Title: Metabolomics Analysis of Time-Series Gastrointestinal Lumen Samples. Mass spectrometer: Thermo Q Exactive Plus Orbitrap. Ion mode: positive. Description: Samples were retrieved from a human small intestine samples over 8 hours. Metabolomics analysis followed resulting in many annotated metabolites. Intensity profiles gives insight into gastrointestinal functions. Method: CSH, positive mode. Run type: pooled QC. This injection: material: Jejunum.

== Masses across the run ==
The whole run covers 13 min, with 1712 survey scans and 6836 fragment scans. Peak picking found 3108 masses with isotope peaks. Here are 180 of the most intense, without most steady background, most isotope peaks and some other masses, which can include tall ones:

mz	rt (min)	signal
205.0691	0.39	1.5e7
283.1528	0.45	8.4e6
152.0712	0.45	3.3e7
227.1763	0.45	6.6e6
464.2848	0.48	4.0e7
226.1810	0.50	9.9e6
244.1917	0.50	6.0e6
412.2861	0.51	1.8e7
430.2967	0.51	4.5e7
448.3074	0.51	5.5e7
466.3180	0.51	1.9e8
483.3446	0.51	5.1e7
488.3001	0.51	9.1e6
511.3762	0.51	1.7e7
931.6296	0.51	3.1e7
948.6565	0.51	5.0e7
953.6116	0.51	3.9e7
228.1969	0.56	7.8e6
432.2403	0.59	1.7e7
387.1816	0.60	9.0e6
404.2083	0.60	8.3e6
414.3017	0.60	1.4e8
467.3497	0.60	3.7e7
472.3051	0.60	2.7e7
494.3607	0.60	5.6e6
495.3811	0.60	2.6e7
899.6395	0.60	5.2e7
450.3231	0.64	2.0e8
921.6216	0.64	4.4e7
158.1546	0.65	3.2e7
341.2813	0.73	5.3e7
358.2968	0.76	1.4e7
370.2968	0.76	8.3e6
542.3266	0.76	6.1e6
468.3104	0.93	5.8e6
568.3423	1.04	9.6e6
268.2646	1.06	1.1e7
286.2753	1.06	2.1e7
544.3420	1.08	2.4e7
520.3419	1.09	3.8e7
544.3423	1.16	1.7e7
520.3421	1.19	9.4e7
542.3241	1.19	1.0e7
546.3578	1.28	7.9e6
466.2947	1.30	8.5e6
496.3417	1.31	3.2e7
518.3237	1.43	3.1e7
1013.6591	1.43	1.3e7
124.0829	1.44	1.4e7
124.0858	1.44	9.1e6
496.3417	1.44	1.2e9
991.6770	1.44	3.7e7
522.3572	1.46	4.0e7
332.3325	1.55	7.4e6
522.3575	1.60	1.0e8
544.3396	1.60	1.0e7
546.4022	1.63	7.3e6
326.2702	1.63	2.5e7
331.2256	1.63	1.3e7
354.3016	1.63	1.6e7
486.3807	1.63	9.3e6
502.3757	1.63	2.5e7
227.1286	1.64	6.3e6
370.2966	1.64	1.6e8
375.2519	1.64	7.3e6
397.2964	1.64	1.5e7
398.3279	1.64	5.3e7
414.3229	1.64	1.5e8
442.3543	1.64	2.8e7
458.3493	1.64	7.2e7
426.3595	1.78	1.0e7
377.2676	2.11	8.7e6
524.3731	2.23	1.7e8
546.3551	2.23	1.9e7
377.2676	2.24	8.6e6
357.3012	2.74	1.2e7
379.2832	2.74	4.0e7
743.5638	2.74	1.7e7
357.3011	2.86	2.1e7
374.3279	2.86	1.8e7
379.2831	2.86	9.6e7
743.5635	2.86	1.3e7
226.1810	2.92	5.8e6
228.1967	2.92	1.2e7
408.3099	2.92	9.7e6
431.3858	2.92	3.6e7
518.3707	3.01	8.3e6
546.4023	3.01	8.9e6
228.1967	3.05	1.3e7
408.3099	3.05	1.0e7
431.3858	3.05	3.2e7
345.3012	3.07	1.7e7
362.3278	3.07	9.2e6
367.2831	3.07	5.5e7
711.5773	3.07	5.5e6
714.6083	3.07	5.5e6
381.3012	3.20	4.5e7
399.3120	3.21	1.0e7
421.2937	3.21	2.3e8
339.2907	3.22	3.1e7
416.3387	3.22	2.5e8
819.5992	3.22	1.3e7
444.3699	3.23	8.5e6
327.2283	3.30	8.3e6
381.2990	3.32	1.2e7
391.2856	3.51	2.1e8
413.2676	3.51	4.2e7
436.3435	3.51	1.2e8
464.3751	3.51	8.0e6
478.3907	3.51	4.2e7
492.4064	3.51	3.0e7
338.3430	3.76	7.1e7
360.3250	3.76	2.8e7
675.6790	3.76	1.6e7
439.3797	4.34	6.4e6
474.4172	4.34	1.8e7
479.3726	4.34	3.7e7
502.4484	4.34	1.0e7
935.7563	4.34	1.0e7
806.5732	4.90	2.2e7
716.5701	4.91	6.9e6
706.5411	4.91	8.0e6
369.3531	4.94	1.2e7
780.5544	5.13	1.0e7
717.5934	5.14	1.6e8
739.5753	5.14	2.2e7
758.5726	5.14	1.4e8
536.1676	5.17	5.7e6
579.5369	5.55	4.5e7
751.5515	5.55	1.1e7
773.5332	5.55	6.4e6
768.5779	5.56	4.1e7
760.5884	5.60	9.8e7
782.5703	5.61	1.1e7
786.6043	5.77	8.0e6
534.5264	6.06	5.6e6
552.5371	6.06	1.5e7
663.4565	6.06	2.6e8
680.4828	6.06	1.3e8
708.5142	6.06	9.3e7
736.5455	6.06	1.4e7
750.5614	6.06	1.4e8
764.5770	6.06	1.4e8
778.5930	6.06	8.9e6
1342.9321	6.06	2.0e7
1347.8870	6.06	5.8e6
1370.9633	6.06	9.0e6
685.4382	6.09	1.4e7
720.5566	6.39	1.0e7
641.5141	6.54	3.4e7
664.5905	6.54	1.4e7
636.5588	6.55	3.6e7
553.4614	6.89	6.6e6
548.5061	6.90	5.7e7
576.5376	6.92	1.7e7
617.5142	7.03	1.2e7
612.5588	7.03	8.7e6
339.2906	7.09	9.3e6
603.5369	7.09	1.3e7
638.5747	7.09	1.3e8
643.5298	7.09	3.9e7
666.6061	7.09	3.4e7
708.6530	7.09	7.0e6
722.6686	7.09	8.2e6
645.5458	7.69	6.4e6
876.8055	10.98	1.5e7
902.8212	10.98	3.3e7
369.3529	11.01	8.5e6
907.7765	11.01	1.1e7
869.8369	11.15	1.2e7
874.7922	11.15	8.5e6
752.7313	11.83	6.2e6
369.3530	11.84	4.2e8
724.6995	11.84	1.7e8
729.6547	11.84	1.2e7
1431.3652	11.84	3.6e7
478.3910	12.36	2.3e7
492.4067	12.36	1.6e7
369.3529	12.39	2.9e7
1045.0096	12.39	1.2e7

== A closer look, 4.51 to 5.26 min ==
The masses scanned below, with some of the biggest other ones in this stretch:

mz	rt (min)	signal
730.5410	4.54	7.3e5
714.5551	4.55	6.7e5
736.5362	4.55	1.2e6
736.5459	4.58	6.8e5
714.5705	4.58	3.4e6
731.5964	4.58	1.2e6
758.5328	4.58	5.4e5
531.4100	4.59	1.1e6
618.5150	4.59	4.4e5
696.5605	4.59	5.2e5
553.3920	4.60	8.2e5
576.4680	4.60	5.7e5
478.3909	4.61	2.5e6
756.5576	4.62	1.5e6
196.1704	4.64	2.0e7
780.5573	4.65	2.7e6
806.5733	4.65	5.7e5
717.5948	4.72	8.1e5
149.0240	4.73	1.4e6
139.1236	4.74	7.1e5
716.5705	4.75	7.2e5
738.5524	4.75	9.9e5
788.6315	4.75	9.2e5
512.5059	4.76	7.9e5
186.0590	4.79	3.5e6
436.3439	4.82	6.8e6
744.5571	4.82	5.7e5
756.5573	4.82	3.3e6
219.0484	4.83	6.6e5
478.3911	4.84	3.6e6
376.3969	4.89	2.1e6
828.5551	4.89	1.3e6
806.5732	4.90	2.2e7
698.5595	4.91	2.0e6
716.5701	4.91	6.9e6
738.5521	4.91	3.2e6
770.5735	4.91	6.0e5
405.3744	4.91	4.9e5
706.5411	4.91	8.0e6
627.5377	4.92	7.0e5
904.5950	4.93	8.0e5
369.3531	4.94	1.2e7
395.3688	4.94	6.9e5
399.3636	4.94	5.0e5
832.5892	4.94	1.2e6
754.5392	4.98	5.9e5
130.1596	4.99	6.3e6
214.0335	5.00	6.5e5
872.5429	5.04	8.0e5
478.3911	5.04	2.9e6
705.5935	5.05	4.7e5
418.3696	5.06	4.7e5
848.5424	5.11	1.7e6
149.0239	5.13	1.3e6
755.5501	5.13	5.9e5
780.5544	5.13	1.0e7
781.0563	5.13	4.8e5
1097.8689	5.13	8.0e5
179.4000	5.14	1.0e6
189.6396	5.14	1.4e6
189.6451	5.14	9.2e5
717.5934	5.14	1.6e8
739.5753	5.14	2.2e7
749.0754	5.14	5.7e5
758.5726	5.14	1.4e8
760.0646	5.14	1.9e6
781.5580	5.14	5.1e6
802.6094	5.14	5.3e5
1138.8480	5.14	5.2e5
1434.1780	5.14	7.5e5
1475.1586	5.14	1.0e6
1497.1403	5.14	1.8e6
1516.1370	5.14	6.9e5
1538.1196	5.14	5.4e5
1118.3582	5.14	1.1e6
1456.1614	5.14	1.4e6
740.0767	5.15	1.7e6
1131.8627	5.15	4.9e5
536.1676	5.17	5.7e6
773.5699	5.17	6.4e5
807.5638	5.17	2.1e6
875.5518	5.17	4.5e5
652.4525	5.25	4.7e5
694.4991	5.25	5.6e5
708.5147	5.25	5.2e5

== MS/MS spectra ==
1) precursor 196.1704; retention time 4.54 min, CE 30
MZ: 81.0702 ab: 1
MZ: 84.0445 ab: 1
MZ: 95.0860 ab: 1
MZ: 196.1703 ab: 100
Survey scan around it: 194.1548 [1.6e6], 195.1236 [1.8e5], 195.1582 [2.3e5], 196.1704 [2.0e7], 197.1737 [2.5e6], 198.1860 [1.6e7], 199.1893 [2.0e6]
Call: Ion formula C12H22NO+; adduct and structure open. Confidence 1.00.
Annotated peaks: 81.0702 C6H9+ | 84.0445 C4H6NO+ | 95.0860 C7H11+ | 196.1703 C12H22NO+ precursor

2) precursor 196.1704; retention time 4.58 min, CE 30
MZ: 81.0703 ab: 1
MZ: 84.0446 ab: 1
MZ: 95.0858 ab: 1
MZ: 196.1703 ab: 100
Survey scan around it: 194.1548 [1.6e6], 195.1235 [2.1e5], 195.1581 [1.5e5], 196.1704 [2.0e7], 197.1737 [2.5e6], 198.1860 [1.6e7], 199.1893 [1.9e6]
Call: Ion formula C12H22NO+; adduct and structure open. Confidence 1.00.
Annotated peaks: 81.0703 C6H9+ | 84.0446 C4H6NO+ | 95.0858 C7H11+ | 196.1703 C12H22NO+ precursor

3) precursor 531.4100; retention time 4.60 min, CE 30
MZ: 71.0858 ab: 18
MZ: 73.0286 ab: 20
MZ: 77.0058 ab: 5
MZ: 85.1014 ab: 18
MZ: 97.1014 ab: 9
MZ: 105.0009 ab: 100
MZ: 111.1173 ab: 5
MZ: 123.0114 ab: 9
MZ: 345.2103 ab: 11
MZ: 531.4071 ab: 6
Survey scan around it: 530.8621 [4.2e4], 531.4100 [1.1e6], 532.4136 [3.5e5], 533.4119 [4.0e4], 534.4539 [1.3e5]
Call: [M+H]+ of C30H58O5S; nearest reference C(CCCC(O)CCCCC)CCOC(=O)CCSCCC(=O)OCCCCCCCCCCCC, or a close isomer. Chain isomers are possible.
Annotated peaks: 71.0858 C5H11+ | 73.0286 C3H5O2+ | 77.0058 C2H5OS+ | 85.1014 C6H13+ | 97.1014 C7H13+ | 105.0009 C3H5O2S+ | 111.1173 C8H15+ | 123.0114 C3H7O3S+ | 345.2103 C18H33O4S+ | 531.4071 C30H59O5S+ precursor

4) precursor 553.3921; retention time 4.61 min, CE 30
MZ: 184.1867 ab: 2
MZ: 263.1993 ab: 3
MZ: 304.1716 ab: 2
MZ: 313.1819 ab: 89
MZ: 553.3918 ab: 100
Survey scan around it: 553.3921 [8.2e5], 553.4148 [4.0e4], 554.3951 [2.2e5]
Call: Elutes with scan 3, and the two masses fit one molecule, C30H58O5S, as [M+H]+ there and [M+Na]+ here. That would make the ion C30H58NaO5S+.
Annotated peaks: 313.1819 C15H30NaO3S+ | 553.3918 C30H58NaO5S+ precursor
Possible structures for C30H58O5S [M+Na]+ (probability): 24% Didodecyl 3,3'-sulphinylbispropionate, CCCCCCCCCCCCOC(=O)CC[S+]([O-])CCC(=O)OCCCCCCCCCCCC | 76% something else

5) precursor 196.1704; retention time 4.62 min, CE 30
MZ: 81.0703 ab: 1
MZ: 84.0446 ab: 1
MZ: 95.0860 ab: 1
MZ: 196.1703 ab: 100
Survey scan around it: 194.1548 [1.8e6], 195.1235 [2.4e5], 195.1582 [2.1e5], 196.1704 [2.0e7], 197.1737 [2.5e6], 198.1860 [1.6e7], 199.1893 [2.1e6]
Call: Ion formula C12H22NO+; adduct and structure open. Confidence 1.00.
Annotated peaks: 81.0703 C6H9+ | 84.0446 C4H6NO+ | 95.0860 C7H11+ | 196.1703 C12H22NO+ precursor

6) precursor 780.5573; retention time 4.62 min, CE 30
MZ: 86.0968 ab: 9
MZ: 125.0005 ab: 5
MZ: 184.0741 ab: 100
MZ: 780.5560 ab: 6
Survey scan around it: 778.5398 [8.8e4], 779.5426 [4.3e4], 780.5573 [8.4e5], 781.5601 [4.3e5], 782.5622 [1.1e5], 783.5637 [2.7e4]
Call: Ion C44H79NO8P+, likely [M+H]+ of C44H78NO8P; structure open. Confidence 1.00.
Annotated peaks: 86.0968 C5H12N+ | 125.0005 C2H6O4P+ | 184.0741 C5H15NO4P+ | 780.5560 C44H79NO8P+ precursor

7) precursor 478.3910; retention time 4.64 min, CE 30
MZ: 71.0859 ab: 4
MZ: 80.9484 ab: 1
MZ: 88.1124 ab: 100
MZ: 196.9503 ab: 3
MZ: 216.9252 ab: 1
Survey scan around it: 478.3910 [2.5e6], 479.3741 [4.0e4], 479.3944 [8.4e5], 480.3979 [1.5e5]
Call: Ion formula C29H52NO4+; adduct and structure open. Confidence 0.93.
Annotated peaks: 88.1124 C5H14N+

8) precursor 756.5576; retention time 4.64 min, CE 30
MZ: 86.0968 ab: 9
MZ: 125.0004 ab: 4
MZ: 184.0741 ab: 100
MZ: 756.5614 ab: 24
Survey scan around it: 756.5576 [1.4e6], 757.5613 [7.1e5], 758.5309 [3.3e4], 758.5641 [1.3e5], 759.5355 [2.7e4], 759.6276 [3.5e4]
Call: Ion C42H79NO8P+, likely [M+H]+ of C42H78NO8P; structure open. Confidence 0.97.
Annotated peaks: 86.0968 C5H12N+ | 125.0004 C2H6O4P+ | 184.0741 C5H15NO4P+ | 756.5614 C42H79NO8P+ precursor

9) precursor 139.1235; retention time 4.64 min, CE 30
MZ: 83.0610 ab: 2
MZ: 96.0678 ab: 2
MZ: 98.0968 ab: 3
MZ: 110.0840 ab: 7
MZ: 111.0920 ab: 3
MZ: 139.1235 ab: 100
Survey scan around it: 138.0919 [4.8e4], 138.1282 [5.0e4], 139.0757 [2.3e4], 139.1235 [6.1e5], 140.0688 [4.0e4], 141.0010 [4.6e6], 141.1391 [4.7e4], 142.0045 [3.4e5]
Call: Ion formula C8H15N2+; adduct and structure open. Confidence 1.00.
Annotated peaks: 83.0610 C4H7N2+ loss of C4H8 | 98.0968 C6H12N+ loss of C2H3N | 111.0920 C6H11N2+ loss of C2H4 | 139.1235 C8H15N2+ precursor

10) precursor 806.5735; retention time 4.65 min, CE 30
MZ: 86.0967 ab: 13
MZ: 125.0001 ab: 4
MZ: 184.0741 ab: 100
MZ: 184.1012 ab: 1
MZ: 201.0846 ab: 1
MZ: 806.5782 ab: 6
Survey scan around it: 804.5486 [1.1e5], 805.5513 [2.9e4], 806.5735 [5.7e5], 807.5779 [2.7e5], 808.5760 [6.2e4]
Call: PC 38:6, C46H80NO8P, [M+H]+; phosphatidylcholine by its class-specific fragments.
Annotated peaks: 86.0967 C5H12N+ | 125.0001 C2H6O4P+ | 184.0741 C5H15NO4P+ | 806.5782 C46H81NO8P+ precursor

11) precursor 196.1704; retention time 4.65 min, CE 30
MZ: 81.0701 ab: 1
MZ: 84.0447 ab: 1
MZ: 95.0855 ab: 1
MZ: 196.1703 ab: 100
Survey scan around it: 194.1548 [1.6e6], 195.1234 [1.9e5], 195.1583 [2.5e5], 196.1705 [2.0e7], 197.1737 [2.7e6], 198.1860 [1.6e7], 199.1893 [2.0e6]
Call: Ion formula C12H22NO+; adduct and structure open. Confidence 1.00.
Annotated peaks: 81.0701 C6H9+ | 84.0447 C4H6NO+ | 95.0855 C7H11+ | 196.1703 C12H22NO+ precursor

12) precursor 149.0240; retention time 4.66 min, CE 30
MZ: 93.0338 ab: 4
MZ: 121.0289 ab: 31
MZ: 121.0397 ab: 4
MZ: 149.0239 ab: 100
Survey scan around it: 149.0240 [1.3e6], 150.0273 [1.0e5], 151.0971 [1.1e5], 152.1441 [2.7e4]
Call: Ion formula C8H5O3+; adduct and structure open. May be an in-source fragment. Confidence 1.00.
Annotated peaks: 93.0338 C6H5O+ loss of C2O2 | 121.0289 C7H5O2+ loss of CO | 149.0239 C8H5O3+ precursor

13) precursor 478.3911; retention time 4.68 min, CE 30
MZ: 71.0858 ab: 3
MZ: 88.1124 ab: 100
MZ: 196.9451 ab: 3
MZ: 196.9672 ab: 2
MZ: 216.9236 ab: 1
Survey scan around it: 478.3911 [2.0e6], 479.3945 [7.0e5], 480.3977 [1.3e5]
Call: Ion formula C29H52NO4+; adduct and structure open. Confidence 0.93.
Annotated peaks: 88.1124 C5H14N+

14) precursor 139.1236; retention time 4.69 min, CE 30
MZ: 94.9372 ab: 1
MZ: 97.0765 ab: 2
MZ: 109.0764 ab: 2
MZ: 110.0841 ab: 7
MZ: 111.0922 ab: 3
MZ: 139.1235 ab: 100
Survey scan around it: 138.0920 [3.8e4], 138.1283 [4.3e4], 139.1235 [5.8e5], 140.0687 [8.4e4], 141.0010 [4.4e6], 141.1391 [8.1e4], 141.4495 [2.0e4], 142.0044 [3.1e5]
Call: Ion C8H15N2+, likely [M+H]+ of C8H14N2; structure open. Confidence 0.92.
Annotated peaks: 97.0765 C5H9N2+ loss of C3H6 | 109.0764 C6H9N2+ loss of C2H6 | 111.0922 C6H11N2+ loss of C2H4 | 139.1235 C8H15N2+ precursor

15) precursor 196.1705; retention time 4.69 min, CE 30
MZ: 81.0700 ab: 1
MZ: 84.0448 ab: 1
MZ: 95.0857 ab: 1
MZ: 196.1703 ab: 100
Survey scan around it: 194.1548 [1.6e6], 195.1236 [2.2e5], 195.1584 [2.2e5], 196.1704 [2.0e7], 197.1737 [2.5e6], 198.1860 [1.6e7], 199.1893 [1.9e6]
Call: Ion formula C12H22NO+; adduct and structure open. Confidence 1.00.
Annotated peaks: 81.0700 C6H9+ | 84.0448 C4H6NO+ | 95.0857 C7H11+ | 196.1703 C12H22NO+ precursor

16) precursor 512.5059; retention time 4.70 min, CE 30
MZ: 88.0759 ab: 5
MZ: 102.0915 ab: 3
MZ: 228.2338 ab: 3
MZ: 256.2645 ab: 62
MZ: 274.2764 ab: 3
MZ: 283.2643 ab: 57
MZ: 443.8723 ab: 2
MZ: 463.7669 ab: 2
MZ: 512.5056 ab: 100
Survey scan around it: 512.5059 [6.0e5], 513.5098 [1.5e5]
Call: Ion formula C32H66NO3+; adduct and structure open. Confidence 0.99.
Annotated peaks: 88.0759 C4H10NO+ | 102.0915 C5H12NO+ | 228.2338 C14H30NO+ | 256.2645 C16H34NO+ | 283.2643 C18H35O2+ | 512.5056 C32H66NO3+ precursor

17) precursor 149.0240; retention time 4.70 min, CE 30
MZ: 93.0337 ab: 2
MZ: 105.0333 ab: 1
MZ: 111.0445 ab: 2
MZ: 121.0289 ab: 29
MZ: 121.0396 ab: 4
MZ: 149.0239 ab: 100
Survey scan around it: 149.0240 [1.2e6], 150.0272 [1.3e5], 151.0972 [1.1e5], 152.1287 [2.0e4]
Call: Ion formula C8H5O3+; adduct and structure open. May be an in-source fragment. Confidence 1.00.
Annotated peaks: 93.0337 C6H5O+ loss of C2O2 | 105.0333 C7H5O+ loss of CO2 | 121.0289 C7H5O2+ loss of CO | 149.0239 C8H5O3+ precursor

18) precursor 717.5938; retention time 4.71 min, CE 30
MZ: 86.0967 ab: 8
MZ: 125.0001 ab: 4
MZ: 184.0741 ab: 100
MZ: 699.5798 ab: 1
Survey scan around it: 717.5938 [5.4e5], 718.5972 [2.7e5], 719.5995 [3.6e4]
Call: A weak lead: SM 35:1;O2, C40H82N2O6P, [M]+. Confidence 0.53.
Annotated peaks: 86.0967 C5H12N+ | 184.0741 C5H15NO4P+

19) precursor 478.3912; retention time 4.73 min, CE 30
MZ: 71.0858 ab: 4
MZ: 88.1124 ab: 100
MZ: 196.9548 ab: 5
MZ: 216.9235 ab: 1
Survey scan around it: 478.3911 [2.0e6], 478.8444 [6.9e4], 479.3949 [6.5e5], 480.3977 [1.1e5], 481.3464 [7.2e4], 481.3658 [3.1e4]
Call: Ion formula C29H52NO4+; adduct and structure open. Confidence 0.93.
Annotated peaks: 88.1124 C5H14N+

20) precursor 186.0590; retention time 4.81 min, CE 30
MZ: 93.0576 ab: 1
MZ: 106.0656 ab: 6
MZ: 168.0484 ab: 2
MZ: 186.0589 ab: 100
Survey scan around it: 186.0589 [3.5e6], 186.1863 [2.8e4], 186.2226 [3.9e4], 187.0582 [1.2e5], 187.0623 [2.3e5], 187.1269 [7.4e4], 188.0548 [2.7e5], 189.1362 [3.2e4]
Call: Tentative composition C8H12NO2S+. The call may need more than this one scan. Confidence 0.84.
Annotated peaks: 93.0576 C6H7N+• | 106.0656 C7H8N+ loss of CH4O2S | 168.0484 C8H10NOS+ loss of H2O | 186.0589 C8H12NO2S+ precursor

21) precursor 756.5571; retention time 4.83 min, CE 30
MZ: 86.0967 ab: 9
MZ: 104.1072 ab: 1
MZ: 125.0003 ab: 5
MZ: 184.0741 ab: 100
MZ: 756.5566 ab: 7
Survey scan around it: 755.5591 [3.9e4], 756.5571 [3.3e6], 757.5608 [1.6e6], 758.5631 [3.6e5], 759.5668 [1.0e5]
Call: Ion C42H79NO8P+, likely [M+H]+ of C42H78NO8P; structure open. Confidence 0.93.
Annotated peaks: 86.0967 C5H12N+ | 125.0003 C2H6O4P+ | 184.0741 C5H15NO4P+ | 756.5566 C42H79NO8P+ precursor

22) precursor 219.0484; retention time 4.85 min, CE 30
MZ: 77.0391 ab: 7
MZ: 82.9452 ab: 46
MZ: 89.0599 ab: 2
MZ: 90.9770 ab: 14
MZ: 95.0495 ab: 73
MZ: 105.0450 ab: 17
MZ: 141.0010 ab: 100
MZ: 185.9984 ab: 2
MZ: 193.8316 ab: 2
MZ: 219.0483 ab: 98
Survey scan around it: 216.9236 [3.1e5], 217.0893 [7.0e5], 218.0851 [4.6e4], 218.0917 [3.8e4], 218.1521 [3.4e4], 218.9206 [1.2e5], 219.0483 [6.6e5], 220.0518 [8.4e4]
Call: Likely Diphenylsulfone, O=S(=O)(c1ccccc1)c1ccccc1 (C12H10O2S, [M+H]+). Confidence 0.87.
Annotated peaks: 77.0391 C6H5+ phenyl | 95.0495 C6H7O+ | 141.0010 C6H5O2S+ (piece *S(=O)(=O)c1ccccc1) | 219.0483 C12H11O2S+ precursor
Possible structures for C12H10O2S [M+H]+ (probability): 87% Diphenylsulfone, O=S(=O)(c1ccccc1)c1ccccc1 | 13% something else

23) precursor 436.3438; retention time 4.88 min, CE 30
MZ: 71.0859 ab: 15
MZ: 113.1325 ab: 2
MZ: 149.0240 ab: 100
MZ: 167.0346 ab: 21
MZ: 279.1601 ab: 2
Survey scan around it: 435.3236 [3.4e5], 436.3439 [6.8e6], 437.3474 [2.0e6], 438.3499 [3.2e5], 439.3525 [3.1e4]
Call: Ion C26H46NO4+, likely [M+NH4]+ of C26H42O4; structure open. Confidence 0.93.
Annotated peaks: 71.0859 C5H11+ | 149.0240 C8H5O3+ | 167.0346 C8H7O4+
Possible structures for C26H42O4 [M+NH4]+ (probability): 11% Dinonyl phthalate, CCCCCCCCCOC(=O)c1ccccc1C(=O)OCCCCCCCCC | 5% Octyl decyl phthalate, CCCCCCCCCCOC(=O)c1ccccc1C(=O)OCCCCCCCC | 4% 1-O-heptyl 2-O-undecyl benzene-1,2-dicarboxylate, CCCCCCCCCCCOC(=O)c1ccccc1C(=O)OCCCCCCC | 3% bis(2-ethylheptyl) benzene-1,2-dicarboxylate, CCCCCC(CC)COC(=O)c1ccccc1C(=O)OCC(CC)CCCCC | 77% something else

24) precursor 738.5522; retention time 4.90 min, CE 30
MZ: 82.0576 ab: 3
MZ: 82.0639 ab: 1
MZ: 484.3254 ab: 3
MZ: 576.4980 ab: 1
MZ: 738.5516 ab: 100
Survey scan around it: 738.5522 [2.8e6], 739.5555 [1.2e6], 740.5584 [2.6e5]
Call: Likely the lipid HexCer 34:1;O3 (C40H77NO9, [M+Na]+). Confidence 0.83.
Annotated peaks: 82.0639 C3H9NNa+ | 484.3254 C24H47NNaO7+ | 576.4980 C34H67NNaO4+ | 738.5516 C40H77NNaO9+ precursor

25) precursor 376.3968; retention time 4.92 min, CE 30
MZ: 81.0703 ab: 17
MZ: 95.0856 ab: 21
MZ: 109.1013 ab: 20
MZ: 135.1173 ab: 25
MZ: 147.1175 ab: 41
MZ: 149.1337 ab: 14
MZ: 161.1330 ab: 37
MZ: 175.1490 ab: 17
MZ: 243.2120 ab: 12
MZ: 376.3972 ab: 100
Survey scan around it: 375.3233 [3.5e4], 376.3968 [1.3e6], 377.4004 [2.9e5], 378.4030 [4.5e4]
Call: By mass alone: 161.1330 C12H17+, 147.1175 C11H15+, 135.1173 C10H15+, 109.1013 C8H13+, 95.0856 C7H11+, 81.0703 C6H9+.

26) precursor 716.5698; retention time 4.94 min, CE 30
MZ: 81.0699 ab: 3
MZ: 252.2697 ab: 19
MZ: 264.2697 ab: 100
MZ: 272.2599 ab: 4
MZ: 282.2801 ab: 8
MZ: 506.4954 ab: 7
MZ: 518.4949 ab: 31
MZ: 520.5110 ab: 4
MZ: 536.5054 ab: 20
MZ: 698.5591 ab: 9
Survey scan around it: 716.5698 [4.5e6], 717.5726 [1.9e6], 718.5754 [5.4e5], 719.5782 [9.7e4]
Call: Appears at about the same time as scan 24, and the two masses fit one molecule, C40H77NO9, as [M+Na]+ there and [M+H]+ here. C40H77NO9, seen as [M+H]+: HexCer 34:1;O3. Only the total of carbons and double bonds is known.
Annotated peaks: 252.2697 C17H34N+ | 264.2697 C18H34N+ | 272.2599 C16H34NO2+ | 282.2801 C18H36NO+ | 506.4954 C33H64NO2+ | 520.5110 C34H66NO2+ | 536.5054 C34H66NO3+ | 698.5591 C40H76NO8+ loss of H2O

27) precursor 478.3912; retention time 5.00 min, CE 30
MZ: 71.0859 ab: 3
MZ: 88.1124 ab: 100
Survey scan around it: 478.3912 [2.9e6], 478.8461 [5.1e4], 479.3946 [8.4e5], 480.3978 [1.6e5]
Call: Tentative composition C29H52NO4+. Confidence 0.81.
Annotated peaks: 88.1124 C5H14N+

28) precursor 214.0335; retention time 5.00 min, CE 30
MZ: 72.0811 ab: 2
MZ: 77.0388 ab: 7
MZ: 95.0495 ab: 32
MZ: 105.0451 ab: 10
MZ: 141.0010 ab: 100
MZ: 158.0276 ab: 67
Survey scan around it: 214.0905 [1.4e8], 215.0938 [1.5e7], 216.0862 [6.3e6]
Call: Tentative formulas, best first: C9H9FNO2S+ 0.08. The spectrum may be mixed.

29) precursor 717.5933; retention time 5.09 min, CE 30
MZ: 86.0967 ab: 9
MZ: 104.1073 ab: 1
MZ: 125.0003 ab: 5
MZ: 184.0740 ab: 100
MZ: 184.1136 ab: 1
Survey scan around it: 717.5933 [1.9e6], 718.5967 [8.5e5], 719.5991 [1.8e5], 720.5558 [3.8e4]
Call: SM 35:1;O2, C40H81N2O6P, [M+H]+; sphingomyelin by its class-specific fragments.
Annotated peaks: 86.0967 C5H12N+ | 125.0003 C2H6O4P+ | 184.0740 C5H15NO4P+

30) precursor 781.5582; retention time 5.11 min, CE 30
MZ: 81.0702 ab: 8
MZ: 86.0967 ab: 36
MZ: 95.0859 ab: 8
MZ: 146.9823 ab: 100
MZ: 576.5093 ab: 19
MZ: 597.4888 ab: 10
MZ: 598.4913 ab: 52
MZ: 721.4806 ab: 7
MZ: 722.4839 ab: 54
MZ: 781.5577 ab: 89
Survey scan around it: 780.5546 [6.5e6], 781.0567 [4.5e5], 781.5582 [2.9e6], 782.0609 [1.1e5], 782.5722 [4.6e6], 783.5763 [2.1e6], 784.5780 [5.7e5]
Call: Lipid PC 34:2 (C42H80NO8P, [M+Na]+); chains and positions are not fixed. What was isolated is the M+1 isotope of that ion. Confidence 0.92.

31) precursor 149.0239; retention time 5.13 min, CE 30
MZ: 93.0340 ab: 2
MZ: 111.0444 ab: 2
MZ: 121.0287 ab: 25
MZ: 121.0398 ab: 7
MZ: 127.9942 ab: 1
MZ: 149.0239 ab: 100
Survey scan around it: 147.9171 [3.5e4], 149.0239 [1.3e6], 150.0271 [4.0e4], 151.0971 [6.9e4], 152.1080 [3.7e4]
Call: Ion formula C8H5O3+; adduct and structure open. May be an in-source fragment. Confidence 1.00.
Annotated peaks: 93.0340 C6H5O+ loss of C2O2 | 121.0287 C7H5O2+ loss of CO | 149.0239 C8H5O3+ precursor

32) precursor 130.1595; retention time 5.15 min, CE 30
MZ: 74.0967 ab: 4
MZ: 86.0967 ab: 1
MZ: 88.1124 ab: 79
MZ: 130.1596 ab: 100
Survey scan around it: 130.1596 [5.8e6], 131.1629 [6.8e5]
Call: Ion formula C8H20N+; adduct and structure open. Confidence 1.00.
Annotated peaks: 74.0967 C4H12N+ loss of C4H8 | 88.1124 C5H14N+ loss of C3H6 | 130.1596 C8H20N+ precursor

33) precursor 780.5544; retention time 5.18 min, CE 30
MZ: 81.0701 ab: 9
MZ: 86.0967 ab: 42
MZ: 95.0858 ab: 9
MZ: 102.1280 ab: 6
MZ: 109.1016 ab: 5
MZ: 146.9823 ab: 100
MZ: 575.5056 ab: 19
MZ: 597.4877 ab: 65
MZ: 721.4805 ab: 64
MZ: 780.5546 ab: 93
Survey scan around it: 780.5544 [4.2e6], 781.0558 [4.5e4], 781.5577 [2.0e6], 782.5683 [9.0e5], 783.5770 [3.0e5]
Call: Ion formula C42H80NNaO8P+; adduct and structure open. Confidence 0.99. Class: Glycerophospholipids.
Annotated peaks: 81.0701 C6H9+ | 86.0967 C5H12N+ | 95.0858 C7H11+ | 102.1280 C6H16N+ | 109.1016 C8H13+ | 146.9823 C2H5NaO4P+ | 575.5056 C37H67O4+ | 721.4805 C39H71NaO8P+ loss of C3H9N | 780.5546 C42H80NNaO8P+ precursor

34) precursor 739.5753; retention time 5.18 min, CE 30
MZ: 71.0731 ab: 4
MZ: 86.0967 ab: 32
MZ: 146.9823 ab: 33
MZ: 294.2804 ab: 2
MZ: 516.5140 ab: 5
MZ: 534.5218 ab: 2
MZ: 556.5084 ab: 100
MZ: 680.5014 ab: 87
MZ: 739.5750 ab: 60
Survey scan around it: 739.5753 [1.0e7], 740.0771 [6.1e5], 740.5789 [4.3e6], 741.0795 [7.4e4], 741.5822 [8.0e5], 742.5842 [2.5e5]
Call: Elutes with scan 29, and the two masses fit one molecule, C40H81N2O6P, as [M+H]+ there and [M+Na]+ here. So this ion is probably C40H81N2NaO6P+.
Annotated peaks: 86.0967 C5H12N+ | 146.9823 C2H5NaO4P+ | 516.5140 C33H67NNaO+ | 556.5084 C35H67NNaO2+ | 680.5014 C37H72NNaO6P+ loss of C3H9N | 739.5750 C40H81N2NaO6P+ precursor

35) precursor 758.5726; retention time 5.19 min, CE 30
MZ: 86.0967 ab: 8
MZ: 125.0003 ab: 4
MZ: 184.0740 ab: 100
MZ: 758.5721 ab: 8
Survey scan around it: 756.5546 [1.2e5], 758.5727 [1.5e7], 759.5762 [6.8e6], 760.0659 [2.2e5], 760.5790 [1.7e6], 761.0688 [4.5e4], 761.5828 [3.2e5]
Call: Comes out with scan 33, and together they fit one molecule, C42H80NO8P, as [M+Na]+ there and [M+H]+ here. Lipid PC 34:2 (C42H80NO8P, [M+H]+); chains and positions are not fixed. Confidence 0.99.
Annotated peaks: 86.0967 C5H12N+ | 184.0740 C5H15NO4P+ | 758.5721 C42H81NO8P+ precursor

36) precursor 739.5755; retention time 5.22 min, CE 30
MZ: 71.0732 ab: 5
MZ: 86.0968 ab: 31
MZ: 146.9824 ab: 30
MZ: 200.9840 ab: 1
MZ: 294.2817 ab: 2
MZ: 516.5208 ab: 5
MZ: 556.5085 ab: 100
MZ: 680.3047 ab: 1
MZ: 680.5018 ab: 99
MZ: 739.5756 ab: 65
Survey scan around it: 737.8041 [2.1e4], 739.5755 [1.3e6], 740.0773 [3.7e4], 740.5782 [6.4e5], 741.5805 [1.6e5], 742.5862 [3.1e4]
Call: Comes out with scan 29, and together they fit one molecule, C40H81N2O6P, as [M+H]+ there and [M+Na]+ here. That would make the ion C40H81N2NaO6P+.
Annotated peaks: 86.0968 C5H12N+ | 146.9824 C2H5NaO4P+ | 556.5085 C35H67NNaO2+ | 680.5018 C37H72NNaO6P+ loss of C3H9N | 739.5756 C40H81N2NaO6P+ precursor

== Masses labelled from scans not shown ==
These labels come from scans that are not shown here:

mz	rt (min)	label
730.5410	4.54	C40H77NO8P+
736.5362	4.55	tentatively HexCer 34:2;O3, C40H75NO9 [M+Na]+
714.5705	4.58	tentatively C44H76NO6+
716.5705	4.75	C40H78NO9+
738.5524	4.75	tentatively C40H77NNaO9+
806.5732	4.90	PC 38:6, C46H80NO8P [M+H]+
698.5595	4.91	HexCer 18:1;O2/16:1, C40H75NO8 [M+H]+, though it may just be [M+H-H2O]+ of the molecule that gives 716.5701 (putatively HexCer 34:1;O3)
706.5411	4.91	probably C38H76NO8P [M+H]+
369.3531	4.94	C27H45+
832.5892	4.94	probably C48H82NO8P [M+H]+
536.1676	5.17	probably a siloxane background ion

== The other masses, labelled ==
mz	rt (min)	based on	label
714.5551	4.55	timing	probably [M+H]+ of the molecule that gives 736.5362 (tentatively HexCer 34:2;O3)
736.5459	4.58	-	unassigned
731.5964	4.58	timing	probably [M+NH4]+ of the molecule that gives 714.5705 (tentatively C44H75NO6)
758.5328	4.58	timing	probably [M+2Na-H]+ of the molecule that gives 714.5705 (tentatively C44H75NO6)
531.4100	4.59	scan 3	tentatively CCCCCCCCCCCCOC(=O)CCSCCC(=O)OCCCCCCC(O)CCCCC or an isomer, C30H58O5S [M+H]+, usually a lab contaminant
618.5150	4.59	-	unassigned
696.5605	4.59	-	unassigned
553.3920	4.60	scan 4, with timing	probably [M+Na]+ of the molecule that gives 531.4100 (tentatively CCCCCCCCCCCCOC(=O)CCSCCC(=O)OCCCCCCC(O)CCCCC or an isomer), usually a lab contaminant
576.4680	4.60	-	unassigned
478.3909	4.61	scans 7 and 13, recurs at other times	C29H52NO4+ (perhaps background, or a peak's tail)
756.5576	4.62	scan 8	probably C42H78NO8P [M+H]+
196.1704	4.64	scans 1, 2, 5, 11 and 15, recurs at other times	C12H22NO+ (perhaps background, or a peak's tail)
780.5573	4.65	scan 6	probably C44H78NO8P [M+H]+
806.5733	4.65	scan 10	PC 38:6, C46H80NO8P [M+H]+
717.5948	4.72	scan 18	tentatively SM 35:1;O2, C40H82N2O6P [M]+
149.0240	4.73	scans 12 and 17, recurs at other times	C8H5O3+ (perhaps background, or a peak's tail)
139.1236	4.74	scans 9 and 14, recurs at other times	probably C8H14N2 [M+H]+ (perhaps background, or a peak's tail)
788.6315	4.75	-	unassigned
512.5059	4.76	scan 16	C32H66NO3+
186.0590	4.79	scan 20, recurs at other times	tentatively C8H12NO2S+ (perhaps background, or a peak's tail)
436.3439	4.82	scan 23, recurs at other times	probably C26H42O4 [M+NH4]+ (perhaps background, or a peak's tail)
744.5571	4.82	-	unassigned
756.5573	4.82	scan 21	probably C42H78NO8P [M+H]+
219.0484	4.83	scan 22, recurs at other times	likely Diphenylsulfone, C12H10O2S [M+H]+, usually a lab contaminant (perhaps background, or a peak's tail)
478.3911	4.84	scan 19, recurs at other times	C29H52NO4+ (perhaps background, or a peak's tail)
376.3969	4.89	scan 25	unassigned
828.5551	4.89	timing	probably [M+Na]+ of the molecule that gives 806.5732 (PC 38:6)
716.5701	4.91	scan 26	putatively HexCer 34:1;O3, C40H77NO9 [M+H]+
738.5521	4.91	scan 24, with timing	probably [M+Na]+ of the molecule that gives 716.5701 (putatively HexCer 34:1;O3)
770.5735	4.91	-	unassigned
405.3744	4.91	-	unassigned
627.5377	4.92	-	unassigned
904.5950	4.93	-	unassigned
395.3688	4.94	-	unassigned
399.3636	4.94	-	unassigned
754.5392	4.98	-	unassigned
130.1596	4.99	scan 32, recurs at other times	C8H20N+ (perhaps background, or a peak's tail)
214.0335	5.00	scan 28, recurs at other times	unassigned (perhaps background, or a peak's tail)
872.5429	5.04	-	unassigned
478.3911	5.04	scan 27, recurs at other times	tentatively C29H52NO4+ (perhaps background, or a peak's tail)
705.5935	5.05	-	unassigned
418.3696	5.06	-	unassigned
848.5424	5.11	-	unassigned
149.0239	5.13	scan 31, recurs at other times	C8H5O3+ (perhaps background, or a peak's tail)
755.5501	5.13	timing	probably [M+K]+ of the molecule that gives 717.5934 (SM 35:1;O2)
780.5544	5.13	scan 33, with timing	probably [M+Na]+ of the molecule that gives 758.5726 (PC 34:2)
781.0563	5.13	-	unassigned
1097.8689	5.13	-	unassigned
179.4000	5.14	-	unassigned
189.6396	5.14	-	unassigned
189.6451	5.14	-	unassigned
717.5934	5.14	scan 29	SM 35:1;O2, C40H81N2O6P [M+H]+
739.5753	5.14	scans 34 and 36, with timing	probably [M+Na]+ of the molecule that gives 717.5934 (SM 35:1;O2)
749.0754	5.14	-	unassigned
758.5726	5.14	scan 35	PC 34:2, C42H80NO8P [M+H]+
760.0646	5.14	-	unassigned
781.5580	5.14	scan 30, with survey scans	probably an isotope peak of 780.5544
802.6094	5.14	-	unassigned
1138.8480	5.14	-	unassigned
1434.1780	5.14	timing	probably [2M+H]+ of the molecule that gives 717.5934 (SM 35:1;O2)
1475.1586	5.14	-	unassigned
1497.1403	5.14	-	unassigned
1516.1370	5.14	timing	probably [2M+H]+ of the molecule that gives 758.5726 (PC 34:2)
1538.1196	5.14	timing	probably [2M+Na]+ of the molecule that gives 758.5726 (PC 34:2)
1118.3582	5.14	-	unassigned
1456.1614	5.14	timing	probably [2M+Na]+ of the molecule that gives 717.5934 (SM 35:1;O2)
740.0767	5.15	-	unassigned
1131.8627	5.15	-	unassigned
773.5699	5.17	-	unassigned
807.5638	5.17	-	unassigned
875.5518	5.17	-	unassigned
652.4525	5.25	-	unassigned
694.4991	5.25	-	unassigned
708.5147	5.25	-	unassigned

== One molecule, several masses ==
- At 4.55 min, 2 masses probably come from one molecule, tentatively HexCer 34:2;O3 (C40H75NO9): 736.5362 [M+Na]+ and 714.5551 [M+H]+.
- At 4.58 min, 3 masses probably come from one molecule, C44H75NO6: 714.5705 [M+H]+, 731.5964 [M+NH4]+ and 758.5328 [M+2Na-H]+.
- At 4.59 min, 2 masses probably come from one molecule, tentatively CCCCCCCCCCCCOC(=O)CCSCCC(=O)OCCCCCCC(O)CCCCC or an isomer (C30H58O5S), usually a lab contaminant: 531.4100 [M+H]+ and 553.3920 [M+Na]+.
- At 4.90 min, 2 masses probably come from one molecule, PC 38:6 (C46H80NO8P): 806.5732 [M+H]+ and 828.5551 [M+Na]+.
- At 4.91 min, 2 masses probably come from one molecule, putatively HexCer 34:1;O3 (C40H77NO9): 716.5701 [M+H]+ and 738.5521 [M+Na]+.
- At 5.14 min, 5 masses probably come from one molecule, SM 35:1;O2 (C40H81N2O6P): 717.5934 [M+H]+, 739.5753 [M+Na]+, 755.5501 [M+K]+, 1434.1780 [2M+H]+ and 1456.1614 [2M+Na]+.
- At 5.14 min, 4 masses probably come from one molecule, PC 34:2 (C42H80NO8P): 758.5726 [M+H]+, 780.5544 [M+Na]+, 1516.1370 [2M+H]+ and 1538.1196 [2M+Na]+.